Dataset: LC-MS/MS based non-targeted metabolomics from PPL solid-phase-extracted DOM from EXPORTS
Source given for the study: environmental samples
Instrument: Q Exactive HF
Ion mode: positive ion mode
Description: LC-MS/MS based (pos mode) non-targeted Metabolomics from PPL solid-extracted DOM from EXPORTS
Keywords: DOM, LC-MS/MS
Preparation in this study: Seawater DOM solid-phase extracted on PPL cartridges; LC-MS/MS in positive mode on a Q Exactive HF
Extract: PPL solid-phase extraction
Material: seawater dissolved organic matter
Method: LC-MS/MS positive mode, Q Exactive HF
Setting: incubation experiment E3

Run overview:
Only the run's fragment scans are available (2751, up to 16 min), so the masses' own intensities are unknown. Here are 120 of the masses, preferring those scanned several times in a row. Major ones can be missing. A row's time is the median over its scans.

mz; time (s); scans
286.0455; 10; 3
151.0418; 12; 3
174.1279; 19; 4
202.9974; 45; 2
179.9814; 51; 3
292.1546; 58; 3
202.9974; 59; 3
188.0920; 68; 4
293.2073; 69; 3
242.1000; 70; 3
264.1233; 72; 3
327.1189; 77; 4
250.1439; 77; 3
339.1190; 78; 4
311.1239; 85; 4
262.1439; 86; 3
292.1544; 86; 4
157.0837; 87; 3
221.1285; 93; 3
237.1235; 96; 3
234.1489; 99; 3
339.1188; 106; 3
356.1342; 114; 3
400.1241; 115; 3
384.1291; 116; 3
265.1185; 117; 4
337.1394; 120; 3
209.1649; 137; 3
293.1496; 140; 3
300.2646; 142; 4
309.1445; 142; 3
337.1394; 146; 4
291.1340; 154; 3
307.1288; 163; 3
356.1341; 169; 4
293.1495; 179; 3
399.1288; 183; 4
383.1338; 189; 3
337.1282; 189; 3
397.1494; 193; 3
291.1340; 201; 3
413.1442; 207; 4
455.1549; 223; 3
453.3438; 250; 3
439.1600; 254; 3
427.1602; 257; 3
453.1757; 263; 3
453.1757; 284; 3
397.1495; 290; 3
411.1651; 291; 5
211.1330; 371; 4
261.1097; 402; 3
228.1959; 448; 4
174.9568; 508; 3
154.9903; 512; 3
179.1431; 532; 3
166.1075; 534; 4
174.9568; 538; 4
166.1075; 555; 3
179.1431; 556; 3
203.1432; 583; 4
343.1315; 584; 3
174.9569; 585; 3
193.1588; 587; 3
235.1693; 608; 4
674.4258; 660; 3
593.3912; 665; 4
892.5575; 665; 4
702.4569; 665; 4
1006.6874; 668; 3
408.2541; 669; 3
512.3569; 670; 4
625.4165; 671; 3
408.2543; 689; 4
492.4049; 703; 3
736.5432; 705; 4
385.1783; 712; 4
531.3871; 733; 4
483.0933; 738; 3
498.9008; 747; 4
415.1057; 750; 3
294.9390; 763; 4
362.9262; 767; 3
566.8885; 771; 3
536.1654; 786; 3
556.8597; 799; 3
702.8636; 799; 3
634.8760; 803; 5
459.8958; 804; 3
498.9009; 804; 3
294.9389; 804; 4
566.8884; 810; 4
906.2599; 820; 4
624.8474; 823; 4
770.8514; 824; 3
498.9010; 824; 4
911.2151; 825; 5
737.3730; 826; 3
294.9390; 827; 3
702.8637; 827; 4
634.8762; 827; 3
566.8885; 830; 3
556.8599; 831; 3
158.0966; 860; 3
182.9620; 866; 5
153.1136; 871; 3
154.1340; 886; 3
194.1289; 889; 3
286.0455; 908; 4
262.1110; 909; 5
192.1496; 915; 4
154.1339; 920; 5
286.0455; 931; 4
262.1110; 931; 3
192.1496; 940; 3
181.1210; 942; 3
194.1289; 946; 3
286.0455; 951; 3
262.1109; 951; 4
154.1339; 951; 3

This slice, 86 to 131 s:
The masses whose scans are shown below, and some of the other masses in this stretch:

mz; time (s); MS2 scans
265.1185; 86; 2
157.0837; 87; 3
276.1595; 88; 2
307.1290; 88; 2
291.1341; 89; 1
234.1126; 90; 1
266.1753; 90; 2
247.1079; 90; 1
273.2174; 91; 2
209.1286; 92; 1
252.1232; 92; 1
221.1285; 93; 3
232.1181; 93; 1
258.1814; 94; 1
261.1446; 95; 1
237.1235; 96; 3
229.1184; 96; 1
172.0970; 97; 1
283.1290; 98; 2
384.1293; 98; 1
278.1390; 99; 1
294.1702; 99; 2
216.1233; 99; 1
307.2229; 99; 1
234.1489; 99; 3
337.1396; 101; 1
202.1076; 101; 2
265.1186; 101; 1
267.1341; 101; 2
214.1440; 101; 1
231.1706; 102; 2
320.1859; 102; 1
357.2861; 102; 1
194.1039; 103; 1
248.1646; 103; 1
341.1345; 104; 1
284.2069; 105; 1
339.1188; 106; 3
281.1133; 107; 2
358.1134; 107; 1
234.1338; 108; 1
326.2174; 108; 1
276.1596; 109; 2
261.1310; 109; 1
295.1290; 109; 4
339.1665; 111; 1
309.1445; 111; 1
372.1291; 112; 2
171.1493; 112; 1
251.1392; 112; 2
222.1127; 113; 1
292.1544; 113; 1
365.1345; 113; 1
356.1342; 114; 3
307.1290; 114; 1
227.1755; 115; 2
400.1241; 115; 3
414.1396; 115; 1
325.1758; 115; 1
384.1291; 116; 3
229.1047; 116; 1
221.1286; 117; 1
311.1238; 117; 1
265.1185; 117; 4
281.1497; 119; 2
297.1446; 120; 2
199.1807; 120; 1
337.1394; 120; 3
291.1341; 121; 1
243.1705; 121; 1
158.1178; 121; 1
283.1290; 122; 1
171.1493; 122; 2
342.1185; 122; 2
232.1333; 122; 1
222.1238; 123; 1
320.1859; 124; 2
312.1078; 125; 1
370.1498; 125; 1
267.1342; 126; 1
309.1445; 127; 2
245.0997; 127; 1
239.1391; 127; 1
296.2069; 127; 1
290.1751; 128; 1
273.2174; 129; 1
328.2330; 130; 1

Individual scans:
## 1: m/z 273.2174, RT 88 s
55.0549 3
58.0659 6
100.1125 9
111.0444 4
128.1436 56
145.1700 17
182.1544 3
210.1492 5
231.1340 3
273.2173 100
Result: C14H29N2O3+; most likely C14H28N2O3 as [M+H]+. No structure assigned. Class: Fatty Acyls.
Annotated peaks: 273.2173 = precursor; 210.1492 = C12H20NO2+; 182.1544 = C11H20NO+ (loss of C3H9NO2); 145.1700 = C8H21N2+ (loss of C6H8O3); 128.1436 = C8H18N+ (loss of C6H11NO3); 111.0444 = C6H7O2+; 100.1125 = C6H14N+ (loss of C8H15NO3); 58.0659 = C3H8N+; 55.0549 = C4H7+

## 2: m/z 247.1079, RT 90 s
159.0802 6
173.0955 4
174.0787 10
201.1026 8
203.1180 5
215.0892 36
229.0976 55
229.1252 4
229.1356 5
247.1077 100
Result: C13H15N2O3+; most likely C13H14N2O3 as [M+H]+. No structure assigned.
Annotated peaks: 247.1077 = precursor; 229.0976 = C13H13N2O2+ (loss of H2O); 203.1180 = C12H15N2O+ (loss of CO2); 201.1026 = C12H13N2O+ (loss of CH2O2); 174.0787 = C10H10N2O+•; 159.0802 = C11H11O+ (loss of C2H4N2O2)

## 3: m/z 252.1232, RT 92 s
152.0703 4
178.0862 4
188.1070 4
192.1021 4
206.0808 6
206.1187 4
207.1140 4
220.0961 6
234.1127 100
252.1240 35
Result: C13H18NO4+; most likely C13H17NO4 as [M+H]+. No structure assigned.
Annotated peaks: 252.1240 = precursor; 234.1127 = C13H16NO3+ (loss of H2O); 206.1187 = C12H16NO2+ (loss of CH2O2); 206.0808 = C11H12NO3+ (loss of C2H6O); 192.1021 = C11H14NO2+ (loss of C2H4O2); 188.1070 = C12H14NO+ (loss of CH2O2 + H2O)

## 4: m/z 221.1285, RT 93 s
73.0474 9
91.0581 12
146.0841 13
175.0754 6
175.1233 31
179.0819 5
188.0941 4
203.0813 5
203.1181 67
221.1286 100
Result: C12H17N2O2+; most likely C12H16N2O2 as [M+H]+. No structure assigned.
Annotated peaks: 221.1286 = precursor; 203.1181 = C12H15N2O+ (loss of H2O); 179.0819 = C9H11N2O2+ (loss of C3H6); 175.1233 = C11H15N2+ (loss of CH2O2); 175.0754 = C11H11O2+ (loss of CH6N2); 146.0841 = C9H10N2+•

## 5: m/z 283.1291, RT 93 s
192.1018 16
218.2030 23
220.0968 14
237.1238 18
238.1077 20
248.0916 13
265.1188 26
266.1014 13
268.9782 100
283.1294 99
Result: Tentative composition C13H19N2O5+.
Annotated peaks: 283.1294 = precursor; 265.1188 = C13H17N2O4+ (loss of H2O); 248.0916 = C13H14NO4+ (loss of H2O + NH3); 238.1077 = C12H16NO4+ (loss of CH3NO); 237.1238 = C12H17N2O3+ (loss of CH2O2); 220.0968 = C12H14NO3+ (loss of CH5NO2); 192.1018 = C11H14NO2+ (loss of C2H5NO3)

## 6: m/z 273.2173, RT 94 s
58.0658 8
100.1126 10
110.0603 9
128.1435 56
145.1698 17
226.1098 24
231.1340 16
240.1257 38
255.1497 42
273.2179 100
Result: The ion is C14H29N2O3+. A better scan would help confirm this.

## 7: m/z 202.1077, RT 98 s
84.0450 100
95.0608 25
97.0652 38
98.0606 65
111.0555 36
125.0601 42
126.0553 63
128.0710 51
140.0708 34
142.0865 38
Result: The ion is C9H16NO4+.
Annotated peaks: 142.0865 = C7H12NO2+ (loss of C2H4O2); 140.0708 = C7H10NO2+ (loss of C2H6O2); 128.0710 = C6H10NO2+ (loss of C3H6O2); 126.0553 = C6H8NO2+ (loss of C3H8O2); 125.0601 = C7H9O2+ (loss of C2H7NO2); 98.0606 = C5H8NO+ (loss of C4H8O3); 97.0652 = C6H9O+ (loss of C3H7NO3); 84.0450 = C4H6NO+ (loss of C5H10O3)

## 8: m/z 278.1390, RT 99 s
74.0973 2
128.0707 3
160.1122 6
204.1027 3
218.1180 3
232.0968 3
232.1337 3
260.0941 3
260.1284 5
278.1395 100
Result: C15H20NO4+; most likely C15H19NO4 as [M+H]+. No structure assigned.
Annotated peaks: 278.1395 = precursor; 260.1284 = C15H18NO3+ (loss of H2O); 232.1337 = C14H18NO2+ (loss of CH2O2); 232.0968 = C13H14NO3+ (loss of C2H6O); 218.1180 = C13H16NO2+ (loss of C2H4O2); 204.1027 = C12H14NO2+ (loss of C3H6O2); 160.1122 = C11H14N+ (loss of C4H6O4); 128.0707 = C6H10NO2+ (loss of C9H10O2); 74.0973 = C4H12N+

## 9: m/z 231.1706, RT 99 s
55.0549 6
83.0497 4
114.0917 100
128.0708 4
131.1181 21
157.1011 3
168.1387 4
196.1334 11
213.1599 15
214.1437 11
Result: The ion is C11H23N2O3+.
Possible structures for C11H22N2O3 [M+H]+ (probability): 6-(5-hydroxypentanoylamino)hexanamide, NC(=O)CCCCCNC(=O)CCCCO, p=18%; none of these, p=82%
Annotated peaks: 214.1437 = C11H20NO3+ (loss of NH3); 213.1599 = C11H21N2O2+ (loss of H2O); 196.1334 = C11H18NO2+ (loss of H2O + NH3); 168.1387 = C10H18NO+ (loss of CH5NO2); 131.1181 = C6H15N2O+ (loss of C5H8O2); 128.0708 = C6H10NO2+ (loss of C5H13NO); 114.0917 = C6H12NO+ (loss of C5H11NO2); 55.0549 = C4H7+ (loss of C7H16N2O3)

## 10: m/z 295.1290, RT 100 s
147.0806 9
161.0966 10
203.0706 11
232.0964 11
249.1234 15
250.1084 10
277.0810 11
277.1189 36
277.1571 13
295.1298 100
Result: The ion is C14H19N2O5+.
Annotated peaks: 295.1298 = precursor; 277.1189 = C14H17N2O4+ (loss of H2O); 250.1084 = C13H16NO4+ (loss of CH3NO); 249.1234 = C13H17N2O3+ (loss of CH2O2); 203.0706 = C12H11O3+ (loss of C2H8N2O2); 161.0966 = C11H13O+ (loss of C3H6N2O4); 147.0806 = C10H11O+ (loss of C4H8N2O4)

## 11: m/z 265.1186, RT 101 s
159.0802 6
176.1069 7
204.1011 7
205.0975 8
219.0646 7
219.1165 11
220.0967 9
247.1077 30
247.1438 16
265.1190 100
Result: The ion is C13H17N2O4+.
Annotated peaks: 265.1190 = precursor; 247.1077 = C13H15N2O3+ (loss of H2O); 220.0967 = C12H14NO3+ (loss of CH3NO); 205.0975 = C11H13N2O2+ (loss of C2H4O2); 176.1069 = C11H14NO+ (loss of C2H3NO3); 159.0802 = C11H11O+ (loss of C2H6N2O3)

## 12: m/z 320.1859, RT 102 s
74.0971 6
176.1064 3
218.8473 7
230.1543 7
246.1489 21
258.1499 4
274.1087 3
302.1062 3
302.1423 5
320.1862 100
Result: The ion is C18H26NO4+.
Annotated peaks: 320.1862 = precursor; 258.1499 = C16H20NO2+ (loss of C2H6O2); 246.1489 = C15H20NO2+ (loss of C3H6O2); 230.1543 = C15H20NO+ (loss of C3H6O3); 74.0971 = C4H12N+

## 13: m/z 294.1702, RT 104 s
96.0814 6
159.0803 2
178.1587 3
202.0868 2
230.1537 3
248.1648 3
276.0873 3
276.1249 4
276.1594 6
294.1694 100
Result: The ion is C16H24NO4+.
Annotated peaks: 294.1694 = precursor; 276.1594 = C16H22NO3+ (loss of H2O); 248.1648 = C15H22NO2+ (loss of CH2O2); 230.1537 = C15H20NO+ (loss of CH2O2 + H2O); 178.1587 = C12H20N+ (loss of C4H4O4); 159.0803 = C11H11O+ (loss of C5H13NO3); 96.0814 = C6H10N+ (loss of C10H14O4)

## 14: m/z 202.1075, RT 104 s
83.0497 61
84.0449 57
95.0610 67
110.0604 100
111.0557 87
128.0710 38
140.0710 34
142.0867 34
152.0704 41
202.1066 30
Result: The ion is C9H16NO4+.
Annotated peaks: 202.1066 = precursor; 152.0704 = C8H10NO2+; 142.0867 = C7H12NO2+ (loss of C2H4O2); 140.0710 = C7H10NO2+ (loss of C2H6O2); 128.0710 = C6H10NO2+ (loss of C3H6O2); 110.0604 = C6H8NO+ (loss of C3H8O3); 84.0449 = C4H6NO+ (loss of C5H10O3); 83.0497 = C5H7O+ (loss of C4H9NO3)

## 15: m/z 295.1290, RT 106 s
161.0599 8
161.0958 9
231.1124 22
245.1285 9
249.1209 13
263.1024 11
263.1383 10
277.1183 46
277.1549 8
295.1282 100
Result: The ion is C14H19N2O5+.
Annotated peaks: 295.1282 = precursor; 277.1183 = C14H17N2O4+ (loss of H2O); 161.0958 = C11H13O+ (loss of C3H6N2O4); 161.0599 = C10H9O2+ (loss of C4H10N2O3)

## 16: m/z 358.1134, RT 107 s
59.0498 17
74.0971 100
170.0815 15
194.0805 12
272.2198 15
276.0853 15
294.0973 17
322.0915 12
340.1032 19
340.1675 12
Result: Tentative composition C15H20NO9+.
Annotated peaks: 340.1032 = C15H18NO8+ (loss of H2O); 294.0973 = C14H16NO6+ (loss of CH2O2 + H2O); 276.0853 = C11H16O8+•; 170.0815 = C8H12NO3+ (loss of C7H8O6); 74.0971 = C4H12N+; 59.0498 = C3H7O+

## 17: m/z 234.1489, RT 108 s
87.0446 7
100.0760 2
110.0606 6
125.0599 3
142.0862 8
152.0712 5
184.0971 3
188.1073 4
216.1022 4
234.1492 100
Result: The ion is C14H20NO2+.
Annotated peaks: 234.1492 = precursor; 188.1073 = C12H14NO+ (loss of C2H6O); 152.0712 = C8H10NO2+ (loss of C6H10); 142.0862 = C7H12NO2+ (loss of C7H8); 125.0599 = C7H9O2+ (loss of C7H11N); 110.0606 = C6H8NO+ (loss of C8H12O); 100.0760 = C5H10NO+ (loss of C9H10O); 87.0446 = C4H7O2+ (loss of C10H13N)

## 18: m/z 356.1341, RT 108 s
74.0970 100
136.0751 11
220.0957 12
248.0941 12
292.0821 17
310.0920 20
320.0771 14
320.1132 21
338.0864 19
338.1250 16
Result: C16H22NO8+; most likely C16H21NO8 as [M+H]+. No structure assigned.
Annotated peaks: 338.1250 = C16H20NO7+ (loss of H2O); 320.1132 = C16H18NO6+ (loss of 2 H2O); 292.0821 = C14H14NO6+; 136.0751 = C8H10NO+; 74.0970 = C4H12N+

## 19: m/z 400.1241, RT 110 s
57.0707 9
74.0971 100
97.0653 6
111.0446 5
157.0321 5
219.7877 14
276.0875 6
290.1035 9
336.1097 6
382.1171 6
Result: Precursor ion composition C17H22NO10+; no structure assigned.
Annotated peaks: 336.1097 = C16H18NO7+ (loss of CH2O2 + H2O); 290.1035 = C15H16NO5+ (loss of C2H6O5); 276.0875 = C14H14NO5+ (loss of C3H8O5); 111.0446 = C6H7O2+; 97.0653 = C6H9O+; 74.0971 = C4H12N+; 57.0707 = C4H9+

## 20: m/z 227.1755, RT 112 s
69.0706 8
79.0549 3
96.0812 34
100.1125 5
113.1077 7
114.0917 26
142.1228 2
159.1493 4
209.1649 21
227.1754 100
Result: The ion is C12H23N2O2+.
Annotated peaks: 227.1754 = precursor; 209.1649 = C12H21N2O+ (loss of H2O); 159.1493 = C8H19N2O+ (loss of C4H4O); 142.1228 = C8H16NO+ (loss of C4H7NO); 114.0917 = C6H12NO+ (loss of C6H11NO); 113.1077 = C6H13N2+ (loss of C6H10O2); 100.1125 = C6H14N+ (loss of C6H9NO2); 96.0812 = C6H10N+ (loss of C6H13NO2); 79.0549 = C6H7+ (loss of C6H16N2O2); 69.0706 = C5H9+ (loss of C7H14N2O2)

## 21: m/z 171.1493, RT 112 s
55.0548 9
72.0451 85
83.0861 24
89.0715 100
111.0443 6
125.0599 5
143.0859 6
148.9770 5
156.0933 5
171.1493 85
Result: C9H19N2O+; most likely C9H18N2O as [M+H]+. No structure assigned.
Possible structures for C9H18N2O [M+H]+ (probability): 3-Cyclohexyl-1,1-dimethylurea, CN(C)C(=O)NC1CCCCC1, p=43%; none of these, p=57%
Annotated peaks: 171.1493 = precursor; 89.0715 = C3H9N2O+ (loss of C6H10); 83.0861 = C6H11+ (loss of C3H8N2O); 72.0451 = C3H6NO+ (loss of C6H13N); 55.0548 = C4H7+ (loss of C5H12N2O)

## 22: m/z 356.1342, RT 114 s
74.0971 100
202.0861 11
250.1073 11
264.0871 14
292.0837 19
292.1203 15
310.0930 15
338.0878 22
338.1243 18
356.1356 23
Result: The ion is C16H22NO8+.
Annotated peaks: 356.1356 = precursor; 338.1243 = C16H20NO7+ (loss of H2O); 310.0930 = C14H16NO7+ (loss of C2H6O); 264.0871 = C13H14NO5+ (loss of C3H8O3); 250.1073 = C13H16NO4+ (loss of C3H6O4); 202.0861 = C12H12NO2+ (loss of C4H10O6); 74.0971 = C4H12N+

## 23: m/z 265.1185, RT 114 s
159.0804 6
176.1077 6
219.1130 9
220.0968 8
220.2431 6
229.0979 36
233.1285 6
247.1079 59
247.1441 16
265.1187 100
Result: The ion is C13H17N2O4+. Possibly formed in the source.
Annotated peaks: 265.1187 = precursor; 247.1079 = C13H15N2O3+ (loss of H2O); 229.0979 = C13H13N2O2+ (loss of 2 H2O); 220.0968 = C12H14NO3+ (loss of CH3NO); 219.1130 = C12H15N2O2+ (loss of CH2O2); 176.1077 = C11H14NO+ (loss of C2H3NO3); 159.0804 = C11H11O+ (loss of C2H6N2O3)

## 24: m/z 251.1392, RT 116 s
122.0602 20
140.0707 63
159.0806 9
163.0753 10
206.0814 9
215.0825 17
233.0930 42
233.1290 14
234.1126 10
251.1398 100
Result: The ion is C13H19N2O3+.
Annotated peaks: 251.1398 = precursor; 234.1126 = C13H16NO3+ (loss of NH3); 233.1290 = C13H17N2O2+ (loss of H2O); 206.0814 = C11H12NO3+ (loss of C2H7N); 163.0753 = C10H11O2+ (loss of C3H8N2O); 159.0806 = C11H11O+ (loss of C2H8N2O2); 140.0707 = C7H10NO2+ (loss of C6H9NO); 122.0602 = C7H8NO+ (loss of C6H11NO2)

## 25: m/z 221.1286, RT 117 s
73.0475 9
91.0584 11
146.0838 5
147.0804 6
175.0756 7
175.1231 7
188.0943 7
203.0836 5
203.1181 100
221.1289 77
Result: The ion is C12H17N2O2+.
Annotated peaks: 221.1289 = precursor; 203.1181 = C12H15N2O+ (loss of H2O); 175.1231 = C11H15N2+ (loss of CH2O2); 175.0756 = C11H11O2+ (loss of CH6N2); 147.0804 = C10H11O+ (loss of C2H6N2O)

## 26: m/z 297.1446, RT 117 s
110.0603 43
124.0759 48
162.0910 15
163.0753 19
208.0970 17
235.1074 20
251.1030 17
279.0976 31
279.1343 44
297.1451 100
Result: The ion is C14H21N2O5+.
Annotated peaks: 297.1451 = precursor; 279.1343 = C14H19N2O4+ (loss of H2O); 251.1030 = C12H15N2O4+ (loss of C2H6O); 208.0970 = C11H14NO3+ (loss of C3H7NO2); 163.0753 = C10H11O2+ (loss of C4H10N2O3); 162.0910 = C10H12NO+ (loss of C4H9NO4); 124.0759 = C7H10NO+ (loss of C7H11NO4); 110.0603 = C6H8NO+ (loss of C8H13NO4)

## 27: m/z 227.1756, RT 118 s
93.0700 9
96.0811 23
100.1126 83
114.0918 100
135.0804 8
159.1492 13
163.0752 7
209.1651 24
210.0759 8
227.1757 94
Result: The ion is C12H23N2O2+.
Annotated peaks: 227.1757 = precursor; 209.1651 = C12H21N2O+ (loss of H2O); 159.1492 = C8H19N2O+ (loss of C4H4O); 135.0804 = C9H11O+; 114.0918 = C6H12NO+ (loss of C6H11NO); 100.1126 = C6H14N+ (loss of C6H9NO2); 96.0811 = C6H10N+ (loss of C6H13NO2); 93.0700 = C7H9+ (loss of C5H14N2O2)

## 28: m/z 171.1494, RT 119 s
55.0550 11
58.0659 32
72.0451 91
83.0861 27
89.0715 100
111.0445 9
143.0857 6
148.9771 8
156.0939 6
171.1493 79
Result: C9H19N2O+; most likely C9H18N2O as [M+H]+. No structure assigned.
Possible structures for C9H18N2O [M+H]+ (probability): 3-Cyclohexyl-1,1-dimethylurea, CN(C)C(=O)NC1CCCCC1, p=44%; none of these, p=56%
Annotated peaks: 171.1493 = precursor; 89.0715 = C3H9N2O+ (loss of C6H10); 83.0861 = C6H11+ (loss of C3H8N2O); 72.0451 = C3H6NO+ (loss of C6H13N); 58.0659 = C3H8N+ (loss of C6H11NO); 55.0550 = C4H7+ (loss of C5H12N2O)

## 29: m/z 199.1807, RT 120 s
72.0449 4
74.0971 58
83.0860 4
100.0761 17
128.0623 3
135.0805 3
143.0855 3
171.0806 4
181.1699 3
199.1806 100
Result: C11H23N2O+; most likely C11H22N2O as [M+H]+. No structure assigned.
Possible structures for C11H22N2O [M+H]+ (probability): 3-cyclohexyl-1,1-diethylurea, CCN(CC)C(=O)NC1CCCCC1, p=42%; 3-(cyclopentylmethyl)-1,1-diethylurea, CCN(CC)C(=O)NCC1CCCC1, p=6%; none of these, p=52%
Annotated peaks: 199.1806 = precursor; 181.1699 = C11H21N2+ (loss of H2O); 100.0761 = C5H10NO+ (loss of C6H13N); 83.0860 = C6H11+ (loss of C5H12N2O); 74.0971 = C4H12N+ (loss of C7H11NO); 72.0449 = C3H6NO+ (loss of C8H17N)

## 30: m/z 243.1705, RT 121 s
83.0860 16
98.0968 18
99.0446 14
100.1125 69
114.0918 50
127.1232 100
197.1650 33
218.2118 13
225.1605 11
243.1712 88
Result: C12H23N2O3+; most likely C12H22N2O3 as [M+H]+. No structure assigned.
Annotated peaks: 243.1712 = precursor; 225.1605 = C12H21N2O2+ (loss of H2O); 197.1650 = C11H21N2O+ (loss of CH2O2); 127.1232 = C7H15N2+ (loss of C5H8O3); 114.0918 = C6H12NO+ (loss of C6H11NO2); 100.1125 = C6H14N+ (loss of C6H9NO3); 99.0446 = C5H7O2+ (loss of C7H16N2O); 98.0968 = C6H12N+ (loss of C6H11NO3); 83.0860 = C6H11+ (loss of C6H12N2O3)

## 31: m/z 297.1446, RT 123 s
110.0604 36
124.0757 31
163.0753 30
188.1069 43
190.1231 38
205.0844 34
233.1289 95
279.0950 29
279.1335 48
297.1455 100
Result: The ion is C14H21N2O5+.
Annotated peaks: 297.1455 = precursor; 233.1289 = C13H17N2O2+ (loss of CH2O2 + H2O); 190.1231 = C12H16NO+ (loss of C2H5NO4); 188.1069 = C12H14NO+ (loss of C2H7NO4); 163.0753 = C10H11O2+ (loss of C4H10N2O3); 124.0757 = C7H10NO+ (loss of C7H11NO4); 110.0604 = C6H8NO+ (loss of C8H13NO4)

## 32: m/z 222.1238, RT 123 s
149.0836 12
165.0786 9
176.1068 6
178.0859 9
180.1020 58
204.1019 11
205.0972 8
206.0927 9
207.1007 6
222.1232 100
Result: C11H16N3O2+; most likely C11H15N3O2 as [M+H]+. No structure assigned.
Possible structures for C11H15N3O2 [M+H]+ (probability): 7,8-dimethoxy-4,5-dihydro-1H-1,3-benzodiazepin-2-amine, COc1cc2c(cc1OC)NC(N)=NCC2, p=43%; 5-(3,4-dimethoxyphenyl)-4,5-dihydro-1H-imidazol-2-amine, COc1ccc(C2CN=C(N)N2)cc1OC, p=12%; 6,7-dimethoxy-N-methyl-3,4-dihydro-1H-quinazolin-2-imine, CN=C1NCc2cc(OC)c(OC)cc2N1, p=3%; none of these, p=42%
Annotated peaks: 222.1232 = precursor; 206.0927 = C10H12N3O2+ (loss of CH4); 205.0972 = C11H13N2O2+ (loss of NH3); 180.1020 = C10H14NO2+ (loss of CH2N2); 178.0859 = C10H12NO2+ (loss of CH4N2); 165.0786 = C9H11NO2+•; 149.0836 = C9H11NO+•

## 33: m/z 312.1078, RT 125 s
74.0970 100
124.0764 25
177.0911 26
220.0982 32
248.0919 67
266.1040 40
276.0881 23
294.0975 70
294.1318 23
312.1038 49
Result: The ion is C14H18NO7+.
Annotated peaks: 294.0975 = C14H16NO6+ (loss of H2O); 276.0881 = C14H14NO5+ (loss of 2 H2O); 266.1040 = C13H16NO5+ (loss of CH2O2); 248.0919 = C13H14NO4+ (loss of CH2O2 + H2O); 220.0982 = C12H14NO3+ (loss of C2H4O4); 177.0911 = C11H13O2+ (loss of C3H5NO5); 124.0764 = C7H10NO+ (loss of C7H8O6); 74.0970 = C4H12N+

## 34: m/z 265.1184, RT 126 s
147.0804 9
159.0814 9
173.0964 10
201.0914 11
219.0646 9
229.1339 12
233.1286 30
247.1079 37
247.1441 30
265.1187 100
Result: The ion is C13H17N2O4+.
Annotated peaks: 265.1187 = precursor; 247.1079 = C13H15N2O3+ (loss of H2O); 173.0964 = C12H13O+ (loss of CH4N2O3); 159.0814 = C11H11O+ (loss of C2H6N2O3); 147.0804 = C10H11O+ (loss of C3H6N2O3)

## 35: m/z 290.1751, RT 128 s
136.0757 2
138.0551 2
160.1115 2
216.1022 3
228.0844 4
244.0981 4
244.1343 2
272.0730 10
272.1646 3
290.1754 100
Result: The ion is C17H24NO3+.

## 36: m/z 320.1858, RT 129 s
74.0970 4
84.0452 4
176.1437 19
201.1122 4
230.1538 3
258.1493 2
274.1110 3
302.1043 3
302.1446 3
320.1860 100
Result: The ion is C18H26NO4+.
Annotated peaks: 320.1860 = precursor; 258.1493 = C16H20NO2+ (loss of C2H6O2); 230.1538 = C15H20NO+ (loss of C3H6O3); 201.1122 = C10H17O4+ (loss of C8H9N); 176.1437 = C12H18N+ (loss of C6H8O4); 84.0452 = C4H6NO+; 74.0970 = C4H12N+

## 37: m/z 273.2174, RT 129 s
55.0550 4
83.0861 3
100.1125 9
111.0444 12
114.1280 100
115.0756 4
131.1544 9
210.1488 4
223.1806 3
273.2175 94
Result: C14H29N2O3+; most likely C14H28N2O3 as [M+H]+. No structure assigned.
Possible structures for C14H28N2O3 [M+H]+ (probability): CNCCCCCCNC(=O)CCCCCC(=O)O (in silico), p=14%; none of these, p=86%
Annotated peaks: 273.2175 = precursor; 131.1544 = C7H19N2+ (loss of C7H10O3); 114.1280 = C7H16N+ (loss of C7H13NO3); 111.0444 = C6H7O2+; 100.1125 = C6H14N+ (loss of C8H15NO3); 55.0550 = C4H7+

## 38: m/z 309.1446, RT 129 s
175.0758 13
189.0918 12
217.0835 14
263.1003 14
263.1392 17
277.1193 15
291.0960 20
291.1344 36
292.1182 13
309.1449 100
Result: The ion is C15H21N2O5+.
Annotated peaks: 309.1449 = precursor; 292.1182 = C15H18NO5+ (loss of NH3); 291.1344 = C15H19N2O4+ (loss of H2O); 277.1193 = C14H17N2O4+ (loss of CH4O); 263.1392 = C14H19N2O3+ (loss of CH2O2); 217.0835 = C8H13N2O5+ (loss of C7H8); 189.0918 = C12H13O2+ (loss of C3H8N2O3); 175.0758 = C11H11O2+ (loss of C4H10N2O3)

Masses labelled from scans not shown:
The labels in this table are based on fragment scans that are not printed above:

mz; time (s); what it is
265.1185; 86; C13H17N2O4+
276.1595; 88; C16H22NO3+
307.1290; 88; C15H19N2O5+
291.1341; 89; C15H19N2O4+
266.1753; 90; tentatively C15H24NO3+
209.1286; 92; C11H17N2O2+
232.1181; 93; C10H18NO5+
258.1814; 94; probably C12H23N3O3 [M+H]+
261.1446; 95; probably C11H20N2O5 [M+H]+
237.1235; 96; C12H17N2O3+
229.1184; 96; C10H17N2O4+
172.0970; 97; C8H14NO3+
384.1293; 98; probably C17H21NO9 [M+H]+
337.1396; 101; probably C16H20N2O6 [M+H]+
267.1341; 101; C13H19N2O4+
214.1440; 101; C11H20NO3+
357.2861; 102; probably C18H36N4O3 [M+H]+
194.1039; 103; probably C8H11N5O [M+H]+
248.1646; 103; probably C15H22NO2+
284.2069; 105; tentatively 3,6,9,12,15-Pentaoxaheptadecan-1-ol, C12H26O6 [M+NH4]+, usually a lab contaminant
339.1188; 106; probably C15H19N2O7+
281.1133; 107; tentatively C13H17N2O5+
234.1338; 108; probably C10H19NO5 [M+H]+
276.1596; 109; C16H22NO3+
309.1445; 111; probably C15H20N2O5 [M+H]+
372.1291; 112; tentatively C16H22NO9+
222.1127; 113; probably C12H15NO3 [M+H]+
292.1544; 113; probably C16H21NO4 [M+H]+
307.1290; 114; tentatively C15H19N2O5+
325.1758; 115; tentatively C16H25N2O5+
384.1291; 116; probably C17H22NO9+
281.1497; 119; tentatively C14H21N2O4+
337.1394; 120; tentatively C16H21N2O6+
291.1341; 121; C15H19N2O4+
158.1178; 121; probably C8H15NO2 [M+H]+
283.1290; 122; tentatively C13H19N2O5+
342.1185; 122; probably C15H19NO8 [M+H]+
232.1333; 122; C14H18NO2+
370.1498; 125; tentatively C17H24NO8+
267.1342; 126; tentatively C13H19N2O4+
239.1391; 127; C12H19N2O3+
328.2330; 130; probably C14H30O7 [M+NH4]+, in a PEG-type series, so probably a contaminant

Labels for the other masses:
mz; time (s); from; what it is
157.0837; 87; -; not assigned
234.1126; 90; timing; probably [M+H-H2O]+ of the molecule that gives 252.1232 (C13H17NO4)
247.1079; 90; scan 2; probably C13H14N2O3 [M+H]+
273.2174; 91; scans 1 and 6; probably C14H28N2O3 [M+H]+
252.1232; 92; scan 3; probably C13H17NO4 [M+H]+
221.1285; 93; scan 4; probably C12H16N2O2 [M+H]+
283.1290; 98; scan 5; tentatively C13H19N2O5+
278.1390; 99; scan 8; probably C15H19NO4 [M+H]+
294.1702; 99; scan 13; C16H24NO4+
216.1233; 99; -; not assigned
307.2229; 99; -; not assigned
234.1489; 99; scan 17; C14H20NO2+
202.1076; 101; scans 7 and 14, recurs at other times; C9H16NO4+ (perhaps background, or a peak's tail)
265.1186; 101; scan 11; C13H17N2O4+
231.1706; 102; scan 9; C11H23N2O3+
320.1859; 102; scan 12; C18H26NO4+
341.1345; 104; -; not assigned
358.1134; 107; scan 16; tentatively C15H20NO9+
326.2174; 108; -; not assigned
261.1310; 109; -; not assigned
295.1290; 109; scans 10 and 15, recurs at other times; C14H19N2O5+ (perhaps background, or a peak's tail)
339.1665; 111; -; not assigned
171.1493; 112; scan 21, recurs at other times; probably C9H18N2O [M+H]+ (perhaps background, or a peak's tail)
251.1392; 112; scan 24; C13H19N2O3+
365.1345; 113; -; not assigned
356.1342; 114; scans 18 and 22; probably C16H21NO8 [M+H]+
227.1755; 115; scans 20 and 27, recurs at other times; C12H23N2O2+ (perhaps background, or a peak's tail)
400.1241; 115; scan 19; C17H22NO10+
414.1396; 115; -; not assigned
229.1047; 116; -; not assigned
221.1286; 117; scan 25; C12H17N2O2+
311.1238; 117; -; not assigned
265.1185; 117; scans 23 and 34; C13H17N2O4+
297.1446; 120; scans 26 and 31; C14H21N2O5+
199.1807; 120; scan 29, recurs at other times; probably C11H22N2O [M+H]+ (perhaps background, or a peak's tail)
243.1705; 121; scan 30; probably C12H22N2O3 [M+H]+
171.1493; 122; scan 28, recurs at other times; probably C9H18N2O [M+H]+ (perhaps background, or a peak's tail)
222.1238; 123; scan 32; probably C11H15N3O2 [M+H]+
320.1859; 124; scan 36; C18H26NO4+
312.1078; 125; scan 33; C14H18NO7+
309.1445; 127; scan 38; C15H21N2O5+
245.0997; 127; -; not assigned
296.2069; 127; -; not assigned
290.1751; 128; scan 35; probably C17H24NO3+
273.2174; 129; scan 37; probably C14H28N2O3 [M+H]+

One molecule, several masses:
- At 92 s, 2 masses probably come from one molecule, C13H17NO4: 252.1232 [M+H]+ and 234.1126 [M+H-H2O]+.